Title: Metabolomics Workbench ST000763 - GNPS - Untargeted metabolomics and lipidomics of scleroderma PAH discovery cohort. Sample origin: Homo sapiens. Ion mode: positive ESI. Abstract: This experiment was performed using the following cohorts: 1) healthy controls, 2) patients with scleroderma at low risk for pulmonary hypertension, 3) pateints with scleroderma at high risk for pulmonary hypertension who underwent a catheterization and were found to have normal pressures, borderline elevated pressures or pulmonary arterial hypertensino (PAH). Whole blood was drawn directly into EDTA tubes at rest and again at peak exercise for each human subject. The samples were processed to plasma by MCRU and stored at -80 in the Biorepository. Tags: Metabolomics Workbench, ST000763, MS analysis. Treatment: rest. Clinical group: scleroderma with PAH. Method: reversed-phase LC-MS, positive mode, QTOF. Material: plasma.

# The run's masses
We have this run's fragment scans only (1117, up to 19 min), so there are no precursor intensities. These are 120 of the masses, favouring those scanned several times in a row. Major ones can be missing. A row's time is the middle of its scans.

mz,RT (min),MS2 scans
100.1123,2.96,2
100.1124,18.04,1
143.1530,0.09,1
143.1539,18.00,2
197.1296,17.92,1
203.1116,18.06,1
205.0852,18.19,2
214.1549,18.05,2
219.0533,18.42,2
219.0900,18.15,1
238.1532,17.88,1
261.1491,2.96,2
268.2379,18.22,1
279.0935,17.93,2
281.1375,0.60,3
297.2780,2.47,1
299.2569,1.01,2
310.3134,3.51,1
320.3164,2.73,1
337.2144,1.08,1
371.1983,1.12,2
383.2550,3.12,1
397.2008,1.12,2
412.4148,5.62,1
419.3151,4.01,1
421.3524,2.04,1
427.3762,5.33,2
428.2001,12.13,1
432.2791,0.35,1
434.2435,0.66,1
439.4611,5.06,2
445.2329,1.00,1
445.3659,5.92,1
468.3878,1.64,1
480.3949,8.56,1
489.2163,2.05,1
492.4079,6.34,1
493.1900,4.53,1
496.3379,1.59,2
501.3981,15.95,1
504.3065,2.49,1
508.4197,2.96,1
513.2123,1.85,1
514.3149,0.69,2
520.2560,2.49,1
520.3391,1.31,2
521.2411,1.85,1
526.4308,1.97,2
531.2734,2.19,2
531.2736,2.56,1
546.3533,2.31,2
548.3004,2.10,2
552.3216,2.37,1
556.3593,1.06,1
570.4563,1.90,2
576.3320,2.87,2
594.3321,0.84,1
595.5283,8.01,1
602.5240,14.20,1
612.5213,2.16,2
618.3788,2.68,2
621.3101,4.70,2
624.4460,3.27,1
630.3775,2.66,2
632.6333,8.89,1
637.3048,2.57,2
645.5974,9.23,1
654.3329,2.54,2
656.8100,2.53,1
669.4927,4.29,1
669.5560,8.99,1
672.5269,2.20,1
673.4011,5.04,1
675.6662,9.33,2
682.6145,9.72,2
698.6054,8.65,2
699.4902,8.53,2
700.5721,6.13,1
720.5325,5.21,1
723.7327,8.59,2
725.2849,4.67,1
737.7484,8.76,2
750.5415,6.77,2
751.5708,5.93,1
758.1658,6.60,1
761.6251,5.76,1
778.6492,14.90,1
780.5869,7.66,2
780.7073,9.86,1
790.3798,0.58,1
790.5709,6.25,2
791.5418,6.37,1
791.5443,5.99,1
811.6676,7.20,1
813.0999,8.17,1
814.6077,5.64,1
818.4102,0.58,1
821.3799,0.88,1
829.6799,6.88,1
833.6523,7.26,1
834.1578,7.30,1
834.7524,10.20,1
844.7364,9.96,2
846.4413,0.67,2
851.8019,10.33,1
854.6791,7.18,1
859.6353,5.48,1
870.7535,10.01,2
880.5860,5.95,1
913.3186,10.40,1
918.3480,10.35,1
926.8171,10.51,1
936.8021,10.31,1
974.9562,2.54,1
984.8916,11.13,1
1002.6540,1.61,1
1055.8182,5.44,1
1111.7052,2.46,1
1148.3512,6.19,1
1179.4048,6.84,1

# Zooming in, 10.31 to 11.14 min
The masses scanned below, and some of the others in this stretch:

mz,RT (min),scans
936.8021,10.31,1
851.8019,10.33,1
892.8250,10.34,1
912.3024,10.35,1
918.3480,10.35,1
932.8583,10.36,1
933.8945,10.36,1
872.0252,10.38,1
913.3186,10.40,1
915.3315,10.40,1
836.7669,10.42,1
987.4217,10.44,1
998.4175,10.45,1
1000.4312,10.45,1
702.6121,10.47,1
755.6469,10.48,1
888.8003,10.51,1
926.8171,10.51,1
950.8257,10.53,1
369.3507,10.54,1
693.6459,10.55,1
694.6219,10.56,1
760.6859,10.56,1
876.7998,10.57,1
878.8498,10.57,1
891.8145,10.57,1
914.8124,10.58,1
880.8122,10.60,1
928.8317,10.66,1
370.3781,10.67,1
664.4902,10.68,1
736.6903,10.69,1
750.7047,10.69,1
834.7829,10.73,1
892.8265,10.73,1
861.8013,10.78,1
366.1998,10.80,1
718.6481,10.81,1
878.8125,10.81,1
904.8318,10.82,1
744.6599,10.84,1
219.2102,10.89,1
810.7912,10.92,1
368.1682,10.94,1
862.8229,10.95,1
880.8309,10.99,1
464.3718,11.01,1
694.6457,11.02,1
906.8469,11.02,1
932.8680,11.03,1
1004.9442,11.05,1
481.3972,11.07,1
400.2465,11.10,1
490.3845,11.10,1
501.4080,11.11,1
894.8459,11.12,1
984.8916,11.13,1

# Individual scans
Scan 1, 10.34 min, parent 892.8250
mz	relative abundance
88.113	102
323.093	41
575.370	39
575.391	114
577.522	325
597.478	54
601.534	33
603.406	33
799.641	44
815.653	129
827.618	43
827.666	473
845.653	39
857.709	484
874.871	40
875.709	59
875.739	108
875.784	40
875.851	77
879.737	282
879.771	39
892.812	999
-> Ion formula probably C56H110NO6+. This scan alone may not settle the call.

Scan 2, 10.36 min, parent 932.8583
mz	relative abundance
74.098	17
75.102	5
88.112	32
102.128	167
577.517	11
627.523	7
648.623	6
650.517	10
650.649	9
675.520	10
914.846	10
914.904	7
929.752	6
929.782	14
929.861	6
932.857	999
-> Small ions: 102.128 C6H16N+, 88.112 C5H14N+, 74.098 C4H12N+.

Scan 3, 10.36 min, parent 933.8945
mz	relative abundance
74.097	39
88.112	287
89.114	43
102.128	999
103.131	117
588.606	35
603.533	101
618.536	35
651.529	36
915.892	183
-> Precursor loses H2O to 915.892. Small ions: 102.128 C6H16N+, 88.112 C5H14N+.

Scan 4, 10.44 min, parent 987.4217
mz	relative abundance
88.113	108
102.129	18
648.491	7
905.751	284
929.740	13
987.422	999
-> Small ions: 102.129 C6H16N+, 88.113 C5H14N+.

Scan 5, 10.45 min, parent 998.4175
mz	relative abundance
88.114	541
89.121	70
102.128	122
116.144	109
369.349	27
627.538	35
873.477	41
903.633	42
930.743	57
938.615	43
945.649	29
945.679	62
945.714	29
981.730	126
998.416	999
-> Small ions: 116.144 C7H18N+, 102.128 C6H16N+, 88.114 C5H14N+.

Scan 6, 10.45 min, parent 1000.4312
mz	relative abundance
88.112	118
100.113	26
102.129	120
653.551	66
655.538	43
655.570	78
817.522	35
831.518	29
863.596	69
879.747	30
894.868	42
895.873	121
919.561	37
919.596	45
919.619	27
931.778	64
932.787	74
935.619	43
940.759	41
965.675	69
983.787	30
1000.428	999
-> Small ions: 102.129 C6H16N+, 100.113 C6H14N+, 88.112 C5H14N+.

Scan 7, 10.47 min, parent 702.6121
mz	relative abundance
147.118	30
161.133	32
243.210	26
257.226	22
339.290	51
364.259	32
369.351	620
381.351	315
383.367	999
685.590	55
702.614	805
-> Tentatively SE 28:1/20:5, CCC=CCC=CCC=CCC=CCC=CCCCC(=O)OC1CCC2(C)C(=CCC3C2CCC2(C)C(C(C)CCC(C)C(C)C)CCC32)C1 or a related isomer (C48H76O2, [M+NH4]+). Likely class: Steroids and steroid derivatives.
Fragment ions: m/z 702.614 C48H80NO2+ precursor; m/z 685.590 C48H77O2+ (loss of NH3); m/z 383.367 C28H47+; m/z 381.351 C28H45+; m/z 369.351 C27H45+

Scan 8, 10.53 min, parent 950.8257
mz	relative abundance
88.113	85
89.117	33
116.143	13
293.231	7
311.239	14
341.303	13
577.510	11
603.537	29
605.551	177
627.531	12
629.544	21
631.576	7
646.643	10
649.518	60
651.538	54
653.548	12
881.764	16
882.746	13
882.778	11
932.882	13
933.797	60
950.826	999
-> Small ions: 116.143 C7H18N+, 88.113 C5H14N+.

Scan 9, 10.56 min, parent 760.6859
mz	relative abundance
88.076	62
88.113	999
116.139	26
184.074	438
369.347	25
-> Small ions: 88.113 C5H14N+, 88.076 C4H10NO+.

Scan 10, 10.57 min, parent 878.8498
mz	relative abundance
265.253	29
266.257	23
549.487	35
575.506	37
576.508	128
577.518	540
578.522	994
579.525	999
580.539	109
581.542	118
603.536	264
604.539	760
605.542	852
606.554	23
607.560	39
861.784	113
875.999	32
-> Ion formula probably C56H112NO5+.

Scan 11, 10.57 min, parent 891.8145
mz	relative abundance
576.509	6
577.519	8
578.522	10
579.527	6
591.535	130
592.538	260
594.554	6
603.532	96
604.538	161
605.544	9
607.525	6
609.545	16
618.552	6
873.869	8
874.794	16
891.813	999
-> Ion formula probably C55H107N2O6+. This scan alone may not settle the call.
Fragment ions: m/z 891.813 C55H107N2O6+ precursor; m/z 874.794 C55H104NO6+ (loss of NH3); m/z 609.545 C38H73O5+

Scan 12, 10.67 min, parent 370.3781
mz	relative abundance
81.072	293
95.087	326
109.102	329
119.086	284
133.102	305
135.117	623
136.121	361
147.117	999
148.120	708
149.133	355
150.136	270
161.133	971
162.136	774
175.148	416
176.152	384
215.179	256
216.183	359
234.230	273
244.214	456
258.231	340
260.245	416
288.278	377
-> Small ions: 161.133 C12H17+, 149.133 C11H17+, 147.117 C11H15+, 135.117 C10H15+, 133.102 C10H13+, 119.086 C9H11+, 109.102 C8H13+, 95.087 C7H11+.

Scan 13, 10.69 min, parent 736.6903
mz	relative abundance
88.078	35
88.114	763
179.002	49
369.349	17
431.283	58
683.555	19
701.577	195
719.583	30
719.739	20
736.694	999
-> Ion formula probably C50H90NO2+. This scan alone may not settle the call.

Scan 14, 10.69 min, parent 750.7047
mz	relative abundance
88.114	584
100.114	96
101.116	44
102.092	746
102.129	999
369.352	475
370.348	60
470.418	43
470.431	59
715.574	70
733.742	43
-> Ion formula probably C51H92NO2+. This scan alone may not settle the call.
Fragment ions: m/z 370.348 C26H44N+; m/z 369.352 C27H45+

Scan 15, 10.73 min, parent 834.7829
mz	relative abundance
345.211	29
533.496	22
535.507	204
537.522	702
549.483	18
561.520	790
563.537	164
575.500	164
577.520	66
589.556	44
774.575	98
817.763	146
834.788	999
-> Ion formula probably C53H104NO5+. Likely class: Glycerolipids. This scan alone may not settle the call.
Fragment ions: m/z 834.788 C53H104NO5+ precursor; m/z 817.763 C53H101O5+ (loss of NH3); m/z 589.556 C39H73O3+; m/z 577.520 C37H69O4+; m/z 563.537 C37H71O3+; m/z 537.522 C35H69O3+; m/z 535.507 C35H67O3+

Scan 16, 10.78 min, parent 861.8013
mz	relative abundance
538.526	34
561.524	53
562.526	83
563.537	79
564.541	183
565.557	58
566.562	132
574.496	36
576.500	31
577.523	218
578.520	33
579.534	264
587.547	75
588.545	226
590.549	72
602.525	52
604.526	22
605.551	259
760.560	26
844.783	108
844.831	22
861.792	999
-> Ion formula probably C55H106NO5+. The selected precursor is its M+1 isotope peak.

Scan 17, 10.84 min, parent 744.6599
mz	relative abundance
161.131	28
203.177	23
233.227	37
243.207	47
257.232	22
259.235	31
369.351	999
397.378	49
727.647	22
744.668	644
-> Level 3: CE 24:5 | C51H82O2 | [M+NH4]+.
Fragment ions: m/z 744.668 C51H86NO2+ precursor; m/z 369.351 C27H45+

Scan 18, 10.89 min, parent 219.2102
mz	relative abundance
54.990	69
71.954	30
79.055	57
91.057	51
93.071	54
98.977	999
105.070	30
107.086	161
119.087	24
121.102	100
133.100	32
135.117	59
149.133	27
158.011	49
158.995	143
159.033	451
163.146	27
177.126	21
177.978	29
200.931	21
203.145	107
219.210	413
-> Ion formula probably C16H27+. The call may need more than this one scan. Some main peaks are unassigned, so the spectrum may be mixed.

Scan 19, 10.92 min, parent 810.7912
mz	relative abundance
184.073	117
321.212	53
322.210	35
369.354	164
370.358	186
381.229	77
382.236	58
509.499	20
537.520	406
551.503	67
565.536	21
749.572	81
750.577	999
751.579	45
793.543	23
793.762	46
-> Composition C51H104NO5+; not identified further. This scan alone may not settle the call.

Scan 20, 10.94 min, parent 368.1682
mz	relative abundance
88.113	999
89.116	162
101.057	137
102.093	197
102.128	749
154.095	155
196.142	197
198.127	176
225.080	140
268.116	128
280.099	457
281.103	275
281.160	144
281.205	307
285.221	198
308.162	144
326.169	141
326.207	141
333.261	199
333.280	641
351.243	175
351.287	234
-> Small ions: 102.128 C6H16N+, 88.113 C5H14N+.

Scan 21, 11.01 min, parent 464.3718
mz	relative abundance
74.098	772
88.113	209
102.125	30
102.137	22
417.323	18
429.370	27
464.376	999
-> Ion formula probably C28H50NO4+. This scan alone may not settle the call.

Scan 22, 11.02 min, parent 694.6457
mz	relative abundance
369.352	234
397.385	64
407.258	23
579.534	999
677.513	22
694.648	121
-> Ion formula probably C47H84NO2+. Likely class: Steroids and steroid derivatives.
Fragment ions: m/z 694.648 C47H84NO2+ precursor; m/z 397.385 C29H49+; m/z 369.352 C27H45+

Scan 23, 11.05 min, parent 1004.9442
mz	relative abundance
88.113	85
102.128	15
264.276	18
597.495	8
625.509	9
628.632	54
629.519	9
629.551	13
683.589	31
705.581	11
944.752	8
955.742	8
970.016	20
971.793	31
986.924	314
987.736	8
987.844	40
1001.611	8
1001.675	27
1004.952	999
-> Ion formula probably C64H124NO6+. The selected precursor is its M+2 isotope peak.

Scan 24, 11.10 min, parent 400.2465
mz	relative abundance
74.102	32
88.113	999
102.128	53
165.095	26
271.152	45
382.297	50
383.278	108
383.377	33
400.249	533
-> Small ions: 102.128 C6H16N+, 88.113 C5H14N+.

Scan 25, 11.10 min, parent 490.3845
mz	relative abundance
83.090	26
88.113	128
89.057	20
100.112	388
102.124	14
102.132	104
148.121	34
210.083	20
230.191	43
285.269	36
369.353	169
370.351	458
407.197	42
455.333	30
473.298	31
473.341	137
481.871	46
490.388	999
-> Ion formula probably C30H52NO4+. This scan alone may not settle the call.

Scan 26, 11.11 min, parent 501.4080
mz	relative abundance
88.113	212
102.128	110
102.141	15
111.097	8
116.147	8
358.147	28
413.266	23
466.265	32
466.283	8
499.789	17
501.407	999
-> Small ions: 102.128 C6H16N+, 88.113 C5H14N+.

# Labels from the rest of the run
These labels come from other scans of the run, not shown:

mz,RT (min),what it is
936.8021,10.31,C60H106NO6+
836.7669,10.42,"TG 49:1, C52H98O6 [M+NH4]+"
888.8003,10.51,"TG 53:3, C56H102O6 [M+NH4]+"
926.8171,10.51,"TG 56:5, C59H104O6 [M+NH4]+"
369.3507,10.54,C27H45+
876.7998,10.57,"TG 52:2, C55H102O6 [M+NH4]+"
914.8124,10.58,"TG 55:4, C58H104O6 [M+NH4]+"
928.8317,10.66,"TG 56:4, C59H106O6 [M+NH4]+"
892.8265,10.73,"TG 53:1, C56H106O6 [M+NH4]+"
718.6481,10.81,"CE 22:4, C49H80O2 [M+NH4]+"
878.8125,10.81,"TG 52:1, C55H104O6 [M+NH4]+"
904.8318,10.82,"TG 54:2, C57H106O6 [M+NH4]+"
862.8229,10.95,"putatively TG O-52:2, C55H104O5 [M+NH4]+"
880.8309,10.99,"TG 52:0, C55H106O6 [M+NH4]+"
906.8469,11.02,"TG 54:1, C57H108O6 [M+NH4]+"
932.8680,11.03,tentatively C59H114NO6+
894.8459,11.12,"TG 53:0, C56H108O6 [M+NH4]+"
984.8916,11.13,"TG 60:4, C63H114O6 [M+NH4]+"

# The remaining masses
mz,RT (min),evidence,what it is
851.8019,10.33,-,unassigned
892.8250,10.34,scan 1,tentatively C56H110NO6+
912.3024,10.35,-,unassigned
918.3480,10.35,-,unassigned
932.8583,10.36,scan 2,unassigned
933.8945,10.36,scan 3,unassigned
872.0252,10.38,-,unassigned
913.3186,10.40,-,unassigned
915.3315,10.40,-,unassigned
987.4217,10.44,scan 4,unassigned
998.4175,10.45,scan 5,unassigned
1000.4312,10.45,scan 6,unassigned
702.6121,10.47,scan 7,"tentatively SE 28:1/20:5 or an isomer, C48H76O2 [M+NH4]+"
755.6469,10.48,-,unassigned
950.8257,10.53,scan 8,unassigned
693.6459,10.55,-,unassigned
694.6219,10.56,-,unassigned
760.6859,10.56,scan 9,unassigned
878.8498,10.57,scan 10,tentatively C56H112NO5+
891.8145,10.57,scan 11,tentatively C55H107N2O6+
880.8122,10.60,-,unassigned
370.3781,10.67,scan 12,unassigned
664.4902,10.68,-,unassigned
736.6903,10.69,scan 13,tentatively C50H90NO2+
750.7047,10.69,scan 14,tentatively C51H92NO2+
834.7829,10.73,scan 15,tentatively C53H104NO5+
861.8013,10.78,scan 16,perhaps an isotope peak of C55H106NO5+
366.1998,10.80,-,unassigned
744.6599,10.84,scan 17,"CE 24:5, C51H82O2 [M+NH4]+"
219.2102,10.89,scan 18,tentatively C16H27+ (the spectrum may be mixed)
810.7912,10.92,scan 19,probably C51H104NO5+
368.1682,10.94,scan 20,unassigned
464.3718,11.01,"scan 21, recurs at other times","tentatively C28H50NO4+ (perhaps background, or a peak's tail)"
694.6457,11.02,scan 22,tentatively C47H84NO2+
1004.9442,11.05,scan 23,perhaps an isotope peak of C64H124NO6+
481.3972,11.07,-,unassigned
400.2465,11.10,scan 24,unassigned
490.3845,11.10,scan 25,tentatively C30H52NO4+
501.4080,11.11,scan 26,unassigned